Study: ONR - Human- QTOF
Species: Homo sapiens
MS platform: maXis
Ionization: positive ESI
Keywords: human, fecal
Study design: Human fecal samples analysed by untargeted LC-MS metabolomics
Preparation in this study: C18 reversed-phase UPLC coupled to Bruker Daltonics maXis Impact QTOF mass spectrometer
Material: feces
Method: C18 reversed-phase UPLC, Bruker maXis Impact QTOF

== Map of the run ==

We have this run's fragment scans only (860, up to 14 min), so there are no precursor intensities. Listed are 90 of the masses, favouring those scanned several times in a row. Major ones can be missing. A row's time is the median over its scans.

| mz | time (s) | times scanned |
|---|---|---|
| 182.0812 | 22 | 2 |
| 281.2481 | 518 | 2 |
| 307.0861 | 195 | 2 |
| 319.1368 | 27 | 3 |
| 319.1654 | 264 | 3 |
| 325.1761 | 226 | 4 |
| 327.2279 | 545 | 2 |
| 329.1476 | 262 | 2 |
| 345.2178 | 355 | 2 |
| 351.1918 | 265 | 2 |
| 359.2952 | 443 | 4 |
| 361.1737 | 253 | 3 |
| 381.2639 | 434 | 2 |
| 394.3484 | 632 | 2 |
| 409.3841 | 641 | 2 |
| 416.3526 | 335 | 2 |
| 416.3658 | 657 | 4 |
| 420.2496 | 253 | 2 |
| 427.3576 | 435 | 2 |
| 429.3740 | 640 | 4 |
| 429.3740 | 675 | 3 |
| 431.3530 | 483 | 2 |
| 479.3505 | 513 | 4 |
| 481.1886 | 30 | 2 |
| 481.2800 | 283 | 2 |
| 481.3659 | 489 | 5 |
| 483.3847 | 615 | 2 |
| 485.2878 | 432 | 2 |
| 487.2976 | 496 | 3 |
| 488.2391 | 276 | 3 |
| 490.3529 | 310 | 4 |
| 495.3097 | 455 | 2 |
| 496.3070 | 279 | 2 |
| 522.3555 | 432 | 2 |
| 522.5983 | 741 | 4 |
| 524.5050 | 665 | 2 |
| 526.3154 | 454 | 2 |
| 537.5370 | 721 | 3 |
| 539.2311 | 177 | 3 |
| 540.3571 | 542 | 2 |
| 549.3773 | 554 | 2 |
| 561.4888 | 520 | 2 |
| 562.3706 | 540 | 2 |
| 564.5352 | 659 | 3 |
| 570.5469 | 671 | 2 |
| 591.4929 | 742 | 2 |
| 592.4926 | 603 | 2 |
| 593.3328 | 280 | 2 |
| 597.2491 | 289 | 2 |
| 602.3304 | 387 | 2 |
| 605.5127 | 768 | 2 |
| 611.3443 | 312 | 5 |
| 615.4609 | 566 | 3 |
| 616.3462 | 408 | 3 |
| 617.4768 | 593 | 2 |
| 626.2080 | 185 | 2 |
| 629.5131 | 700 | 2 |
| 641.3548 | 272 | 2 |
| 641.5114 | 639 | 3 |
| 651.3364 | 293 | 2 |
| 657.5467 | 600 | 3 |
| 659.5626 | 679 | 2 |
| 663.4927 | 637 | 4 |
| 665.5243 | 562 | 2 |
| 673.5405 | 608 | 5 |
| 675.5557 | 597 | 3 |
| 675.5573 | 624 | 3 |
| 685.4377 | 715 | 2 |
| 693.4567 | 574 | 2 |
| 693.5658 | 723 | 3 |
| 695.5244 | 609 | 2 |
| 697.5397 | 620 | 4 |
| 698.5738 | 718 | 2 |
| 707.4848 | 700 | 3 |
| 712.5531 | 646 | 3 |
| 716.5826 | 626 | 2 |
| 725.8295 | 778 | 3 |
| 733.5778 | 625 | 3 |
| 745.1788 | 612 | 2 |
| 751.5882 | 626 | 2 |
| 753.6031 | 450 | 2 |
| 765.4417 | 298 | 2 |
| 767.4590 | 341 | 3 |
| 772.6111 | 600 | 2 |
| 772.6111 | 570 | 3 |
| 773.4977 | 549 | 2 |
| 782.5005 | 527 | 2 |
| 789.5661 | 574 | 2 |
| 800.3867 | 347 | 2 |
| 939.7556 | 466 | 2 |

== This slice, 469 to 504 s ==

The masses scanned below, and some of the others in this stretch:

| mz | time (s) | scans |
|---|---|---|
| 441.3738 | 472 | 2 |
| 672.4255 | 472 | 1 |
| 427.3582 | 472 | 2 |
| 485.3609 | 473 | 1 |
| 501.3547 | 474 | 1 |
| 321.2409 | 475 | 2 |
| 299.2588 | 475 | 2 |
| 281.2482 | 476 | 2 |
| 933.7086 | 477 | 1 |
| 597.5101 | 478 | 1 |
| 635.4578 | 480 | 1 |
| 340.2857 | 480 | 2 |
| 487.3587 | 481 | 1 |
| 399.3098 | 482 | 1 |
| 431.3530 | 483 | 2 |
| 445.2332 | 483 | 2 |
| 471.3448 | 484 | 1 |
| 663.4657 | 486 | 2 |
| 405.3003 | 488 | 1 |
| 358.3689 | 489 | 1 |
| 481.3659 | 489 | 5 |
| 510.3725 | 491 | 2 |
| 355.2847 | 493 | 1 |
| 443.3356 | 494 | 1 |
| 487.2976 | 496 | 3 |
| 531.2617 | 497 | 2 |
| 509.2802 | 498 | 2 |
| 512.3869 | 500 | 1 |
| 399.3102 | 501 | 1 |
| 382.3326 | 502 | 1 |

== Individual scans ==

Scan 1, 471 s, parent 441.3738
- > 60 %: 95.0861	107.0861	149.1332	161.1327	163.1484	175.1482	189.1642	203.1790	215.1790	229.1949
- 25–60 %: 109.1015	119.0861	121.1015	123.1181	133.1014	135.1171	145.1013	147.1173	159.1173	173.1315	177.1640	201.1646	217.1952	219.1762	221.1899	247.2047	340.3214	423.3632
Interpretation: [M+H]+, C30H48O2, CC1(C)C=CC2(C)CCC3(C)C(=CCC4C5(C)CCC(O)C(C)(CO)C5CCC43C)C2C1, Soyaspongenol C [level 2]. Compound class: Lipids and lipid-like molecules / Prenol lipids.
Annotated peaks:
423.3632 C30H47O+ (loss of H2O)
247.2047 C17H27O+
229.1949 C17H25+
221.1899 C15H25O+
217.1952 C16H25+
215.1790 C16H23+
203.1790 C15H23+
201.1646 C15H21+
189.1642 C14H21+
177.1640 C13H21+
175.1482 C13H19+
163.1484 C12H19+
161.1327 C12H17+
159.1173 C12H15+
149.1332 C11H17+
147.1173 C11H15+
145.1013 C11H13+
135.1171 C10H15+
133.1014 C10H13+
121.1015 C9H13+
119.0861 C9H11+
109.1015 C8H13+
107.0861 C8H11+
95.0861 C7H11+

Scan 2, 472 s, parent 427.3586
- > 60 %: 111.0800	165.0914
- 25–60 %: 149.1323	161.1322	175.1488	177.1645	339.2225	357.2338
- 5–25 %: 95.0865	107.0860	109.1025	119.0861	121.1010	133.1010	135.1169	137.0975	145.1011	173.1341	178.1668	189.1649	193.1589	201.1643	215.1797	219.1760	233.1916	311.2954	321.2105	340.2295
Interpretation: Composition C29H47O2+; not identified further.
Annotated peaks:
311.2954 C20H39O2+
215.1797 C16H23+
201.1643 C15H21+
193.1589 C13H21O+
189.1649 C14H21+
177.1645 C13H21+
175.1488 C13H19+
165.0914 C10H13O2+
161.1322 C12H17+
149.1323 C11H17+
145.1011 C11H13+
135.1169 C10H15+
133.1010 C10H13+
121.1010 C9H13+
119.0861 C9H11+
111.0800 C7H11O+
107.0860 C8H11+
95.0865 C7H11+

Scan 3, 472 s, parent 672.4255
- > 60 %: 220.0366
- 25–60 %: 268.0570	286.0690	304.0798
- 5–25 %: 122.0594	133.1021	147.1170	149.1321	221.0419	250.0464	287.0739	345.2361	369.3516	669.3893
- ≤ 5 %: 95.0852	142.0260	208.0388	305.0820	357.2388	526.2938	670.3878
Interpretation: Best ion formula, uncertain: C35H63NO9P+.
Annotated peaks:
526.2938 C27H45NO7P+
369.3516 C27H45+
357.2388 C16H38O6P+
304.0798 C8H19NO9P+
286.0690 C8H17NO8P+
220.0366 C7H11NO5P+
149.1321 C11H17+
147.1170 C11H15+
142.0260 C2H9NO4P+
133.1021 C10H13+
122.0594 C7H8NO+
95.0852 C7H11+

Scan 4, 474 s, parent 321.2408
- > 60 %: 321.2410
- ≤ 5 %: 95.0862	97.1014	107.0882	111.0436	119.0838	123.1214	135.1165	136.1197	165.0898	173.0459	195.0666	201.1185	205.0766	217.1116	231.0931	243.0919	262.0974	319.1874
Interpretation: Composition C18H34NaO3+; not identified further. Another ion of the same compound would help confirm this.

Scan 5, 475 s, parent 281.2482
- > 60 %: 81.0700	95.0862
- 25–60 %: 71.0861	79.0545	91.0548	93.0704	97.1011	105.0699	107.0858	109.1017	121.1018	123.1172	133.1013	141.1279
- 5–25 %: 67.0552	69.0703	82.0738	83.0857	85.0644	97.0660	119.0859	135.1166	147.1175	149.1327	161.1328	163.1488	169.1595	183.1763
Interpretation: Composition C18H33O2+; not identified further. Likely class: Fatty Acyls.
Annotated peaks:
169.1595 C11H21O+
163.1488 C12H19+
149.1327 C11H17+
147.1175 C11H15+
141.1279 C9H17O+
135.1166 C10H15+
133.1013 C10H13+
123.1172 C9H15+
121.1018 C9H13+
119.0859 C9H11+
109.1017 C8H13+
107.0858 C8H11+
105.0699 C8H9+
97.1011 C7H13+
95.0862 C7H11+
93.0704 C7H9+
91.0548 C7H7+
85.0644 C5H9O+
83.0857 C6H11+
81.0700 C6H9+
79.0545 C6H7+
71.0861 C5H11+
69.0703 C5H9+
67.0552 C5H7+

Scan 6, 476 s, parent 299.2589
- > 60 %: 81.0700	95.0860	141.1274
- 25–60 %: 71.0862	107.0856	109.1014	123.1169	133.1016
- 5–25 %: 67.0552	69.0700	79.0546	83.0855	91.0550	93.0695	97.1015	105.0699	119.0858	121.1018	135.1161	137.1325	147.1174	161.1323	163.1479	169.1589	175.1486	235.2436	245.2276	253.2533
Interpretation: Composition C18H35O3+; not identified further. Likely class: Fatty Acyls.
Annotated peaks:
253.2533 C17H33O+ (loss of CH2O2)
245.2276 C18H29+ (loss of 3 H2O)
169.1589 C11H21O+
163.1479 C12H19+
161.1323 C12H17+
147.1174 C11H15+
141.1274 C9H17O+
137.1325 C10H17+
135.1161 C10H15+
133.1016 C10H13+
123.1169 C9H15+
121.1018 C9H13+
119.0858 C9H11+
109.1014 C8H13+
107.0856 C8H11+
105.0699 C8H9+
97.1015 C7H13+
95.0860 C7H11+
93.0695 C7H9+
91.0550 C7H7+
83.0855 C6H11+
81.0700 C6H9+
79.0546 C6H7+
71.0862 C5H11+
69.0700 C5H9+
67.0552 C5H7+

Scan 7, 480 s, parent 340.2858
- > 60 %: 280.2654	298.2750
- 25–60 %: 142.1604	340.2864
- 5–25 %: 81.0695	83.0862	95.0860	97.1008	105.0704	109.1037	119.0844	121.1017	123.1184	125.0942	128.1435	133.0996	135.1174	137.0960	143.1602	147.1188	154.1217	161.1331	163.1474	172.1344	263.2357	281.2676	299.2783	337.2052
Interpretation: Composition C20H38NO3+; not identified further. A better scan would help confirm this.

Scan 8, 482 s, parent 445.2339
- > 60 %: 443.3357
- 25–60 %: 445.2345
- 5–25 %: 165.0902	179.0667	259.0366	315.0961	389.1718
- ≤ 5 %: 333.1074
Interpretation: Best ion formula, uncertain: C20H39NaO7P+. Some main peaks are unassigned, so the spectrum may be mixed.

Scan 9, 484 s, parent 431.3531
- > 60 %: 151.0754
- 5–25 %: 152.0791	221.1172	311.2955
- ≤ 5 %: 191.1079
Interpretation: Composition C28H47O3+; not identified further. Likely class: Prenol lipids.
Annotated peaks:
311.2955 C20H39O2+
221.1172 C13H17O3+
151.0754 C9H11O2+

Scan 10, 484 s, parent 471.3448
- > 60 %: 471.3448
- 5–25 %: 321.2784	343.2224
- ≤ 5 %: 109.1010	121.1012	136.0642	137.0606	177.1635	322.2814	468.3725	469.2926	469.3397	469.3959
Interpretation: Best ion formula, uncertain: C28H48NaO4+. A better scan would help confirm this.
Annotated peaks:
471.3448 C28H48NaO4+ precursor
321.2784 C21H37O2+
177.1635 C13H21+
137.0606 C8H9O2+
121.1012 C9H13+
109.1010 C8H13+

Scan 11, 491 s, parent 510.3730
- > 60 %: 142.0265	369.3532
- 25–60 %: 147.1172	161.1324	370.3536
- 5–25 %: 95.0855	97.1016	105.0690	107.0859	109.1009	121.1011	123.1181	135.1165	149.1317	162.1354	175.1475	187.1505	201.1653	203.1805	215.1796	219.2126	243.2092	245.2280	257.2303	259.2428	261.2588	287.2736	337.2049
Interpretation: Level 2: C29H52NO4P | [M+H]+ | CC(C)CCCC(C)C1CCC2C3CC=C4CC(OP(=O)(O)OCCN)CCC4(C)C3CCC12C.
Annotated peaks:
369.3532 C27H45+ from *C1CCC2(C)C(=CCC3C2CCC2(C)C(C(C)CCCC(C)C)CCC32)C1
287.2736 C21H35+
259.2428 C19H31+
215.1796 C16H23+
203.1805 C15H23+
175.1475 C13H19+
161.1324 C12H17+
149.1317 C11H17+
147.1172 C11H15+
142.0265 C2H9NO4P+
135.1165 C10H15+
121.1011 C9H13+
109.1009 C8H13+
107.0859 C8H11+
105.0690 C8H9+
97.1016 C7H13+
95.0855 C7H11+

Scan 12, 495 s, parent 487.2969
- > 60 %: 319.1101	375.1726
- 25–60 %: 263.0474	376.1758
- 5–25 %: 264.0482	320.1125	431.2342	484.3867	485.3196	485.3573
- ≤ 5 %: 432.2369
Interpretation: Tentatively CC(C)(C)c1cc2c(c(C(C)(C)C)c1)OP(=O)(O)Oc1c(cc(C(C)(C)C)cc1C(C)(C)C)C2 (C29H43O4P, [M+H]+). A better scan would help confirm this.
Possible structures for C29H43O4P [M+H]+ (probability):
CC(C)(C)c1cc2c(c(C(C)(C)C)c1)OP(=O)(O)Oc1c(cc(C(C)(C)C)cc1C(C)(C)C)C2 0.53
something else 0.47
Annotated peaks:
431.2342 C25H36O4P+ (loss of C4H8)
375.1726 C21H28O4P+
319.1101 C17H20O4P+
263.0474 C13H12O4P+

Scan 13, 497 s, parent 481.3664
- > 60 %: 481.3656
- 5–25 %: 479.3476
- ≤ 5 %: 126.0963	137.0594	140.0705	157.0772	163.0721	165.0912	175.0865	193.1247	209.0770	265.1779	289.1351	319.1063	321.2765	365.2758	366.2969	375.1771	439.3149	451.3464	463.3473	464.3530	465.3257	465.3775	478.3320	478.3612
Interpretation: Best ion formula, uncertain: C30H50NaO3+. Another ion of the same compound would help confirm this.

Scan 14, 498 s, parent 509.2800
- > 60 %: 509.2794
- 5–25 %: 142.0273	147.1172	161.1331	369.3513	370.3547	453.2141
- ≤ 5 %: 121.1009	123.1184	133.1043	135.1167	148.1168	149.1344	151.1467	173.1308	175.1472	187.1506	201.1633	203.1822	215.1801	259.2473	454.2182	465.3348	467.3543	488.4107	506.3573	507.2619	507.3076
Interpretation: Elutes with scan 12, and together they fit one molecule, C29H43O4P, as [M+H]+ there and [M+Na]+ here. So this ion is probably C29H43NaO4P+.

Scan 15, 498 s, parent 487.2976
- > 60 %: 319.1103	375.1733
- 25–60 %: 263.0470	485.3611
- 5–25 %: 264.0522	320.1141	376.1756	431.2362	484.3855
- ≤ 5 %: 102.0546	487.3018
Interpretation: Tentatively CC(C)(C)c1cc2c(c(C(C)(C)C)c1)OP(=O)(O)Oc1c(cc(C(C)(C)C)cc1C(C)(C)C)C2 (C29H43O4P, [M+H]+).
Possible structures for C29H43O4P [M+H]+ (probability):
CC(C)(C)c1cc2c(c(C(C)(C)C)c1)OP(=O)(O)Oc1c(cc(C(C)(C)C)cc1C(C)(C)C)C2 0.56
something else 0.44
Annotated peaks:
487.3018 C29H44O4P+ precursor
431.2362 C25H36O4P+ (loss of C4H8)
375.1733 C21H28O4P+
319.1103 C17H20O4P+
263.0470 C13H12O4P+

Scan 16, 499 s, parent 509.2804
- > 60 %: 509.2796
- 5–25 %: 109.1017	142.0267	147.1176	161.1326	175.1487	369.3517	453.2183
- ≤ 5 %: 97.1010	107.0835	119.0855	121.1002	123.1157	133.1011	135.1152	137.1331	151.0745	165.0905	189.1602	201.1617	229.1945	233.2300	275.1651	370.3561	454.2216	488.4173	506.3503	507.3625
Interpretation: Appears at about the same time as scan 12, and together they fit one molecule, C29H43O4P, as [M+H]+ there and [M+Na]+ here. That would make the ion C29H43NaO4P+.
Annotated peaks:
509.2796 C29H43NaO4P+ precursor
453.2183 C25H35NaO4P+ (loss of C4H8)
229.1945 C17H25+
175.1487 C13H19+
161.1326 C12H17+
147.1176 C11H15+
137.1331 C10H17+
133.1011 C10H13+
119.0855 C9H11+
109.1017 C8H13+
97.1010 C7H13+

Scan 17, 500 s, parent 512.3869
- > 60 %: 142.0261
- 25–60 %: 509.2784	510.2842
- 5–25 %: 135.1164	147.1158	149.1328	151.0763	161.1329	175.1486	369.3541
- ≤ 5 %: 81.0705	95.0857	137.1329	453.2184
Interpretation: C29H55NO4P+; most likely C29H54NO4P as [M+H]+. No structure assigned. Likely class: Steroids and steroid derivatives. A better scan would help confirm this.
Possible structures for C29H54NO4P [M+H]+ (probability):
CC(C)CCCC(C)C1CCC2C3CCC4CC(OP(=O)(O)OCCN)CCC4(C)C3CCC12C (in silico) 0.12
something else 0.88
Annotated peaks:
175.1486 C13H19+
161.1329 C12H17+
149.1328 C11H17+
142.0261 C2H9NO4P+
137.1329 C10H17+
135.1164 C10H15+
95.0857 C7H11+
81.0705 C6H9+

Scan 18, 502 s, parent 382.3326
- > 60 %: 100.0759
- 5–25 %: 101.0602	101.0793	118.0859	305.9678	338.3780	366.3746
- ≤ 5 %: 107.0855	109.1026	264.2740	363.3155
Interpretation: A weak lead: FA 18:1 amide of valine, C23H43NO3, [M+H]+.
Annotated peaks:
118.0859 C5H12NO2+
107.0855 C8H11+
101.0602 C5H9O2+
100.0759 C5H10NO+

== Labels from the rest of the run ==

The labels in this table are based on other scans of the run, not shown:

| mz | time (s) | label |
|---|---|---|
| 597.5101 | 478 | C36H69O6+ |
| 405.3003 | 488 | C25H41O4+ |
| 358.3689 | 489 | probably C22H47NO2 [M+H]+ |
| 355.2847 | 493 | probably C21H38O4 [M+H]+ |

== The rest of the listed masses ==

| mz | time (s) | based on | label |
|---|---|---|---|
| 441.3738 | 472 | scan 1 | putatively Soyaspongenol C, C30H48O2 [M+H]+ |
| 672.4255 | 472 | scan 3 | tentatively C35H63NO9P+ |
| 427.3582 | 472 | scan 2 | C29H47O2+ |
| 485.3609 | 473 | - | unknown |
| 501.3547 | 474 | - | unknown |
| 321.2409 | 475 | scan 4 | probably C18H34NaO3+ |
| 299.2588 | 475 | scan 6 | C18H35O3+ |
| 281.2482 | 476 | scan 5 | C18H33O2+ |
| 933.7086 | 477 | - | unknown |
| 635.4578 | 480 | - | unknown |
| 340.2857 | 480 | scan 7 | probably C20H38NO3+ |
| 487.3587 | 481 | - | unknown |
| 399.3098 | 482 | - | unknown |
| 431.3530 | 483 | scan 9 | C28H47O3+ |
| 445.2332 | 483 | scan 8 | tentatively C20H39NaO7P+ (the spectrum may be mixed) |
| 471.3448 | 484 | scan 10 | tentatively C28H48NaO4+ |
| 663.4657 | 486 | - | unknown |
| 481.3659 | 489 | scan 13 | tentatively C30H50NaO3+ |
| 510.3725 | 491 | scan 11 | putatively CC(C)CCCC(C)C1CCC2C3CC=C4CC(OP(=O)(O)OCCN)CCC4(C)C3CCC12C, C29H52NO4P [M+H]+ |
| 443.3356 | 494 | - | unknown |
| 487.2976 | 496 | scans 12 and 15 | tentatively CC(C)(C)c1cc2c(c(C(C)(C)C)c1)OP(=O)(O)Oc1c(cc(C(C)(C)C)cc1C(C)(C)C)C2, C29H43O4P [M+H]+, usually a lab contaminant |
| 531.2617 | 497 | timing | probably [M+2Na-H]+ of the molecule that gives 487.2976 (C29H43O4P), usually a lab contaminant |
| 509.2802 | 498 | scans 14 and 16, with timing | probably [M+Na]+ of the molecule that gives 487.2976 (C29H43O4P), usually a lab contaminant |
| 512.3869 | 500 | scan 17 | probably C29H54NO4P [M+H]+ |
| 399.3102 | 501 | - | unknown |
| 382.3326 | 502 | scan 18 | tentatively FA 18:1 amide of valine, C23H43NO3 [M+H]+ |

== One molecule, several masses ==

- At 496 s, 3 masses probably come from one molecule, tentatively CC(C)(C)c1cc2c(c(C(C)(C)C)c1)OP(=O)(O)Oc1c(cc(C(C)(C)C)cc1C(C)(C)C)C2 (C29H43O4P), usually a lab contaminant: 487.2976 [M+H]+, 509.2802 [M+Na]+ and 531.2617 [M+2Na-H]+.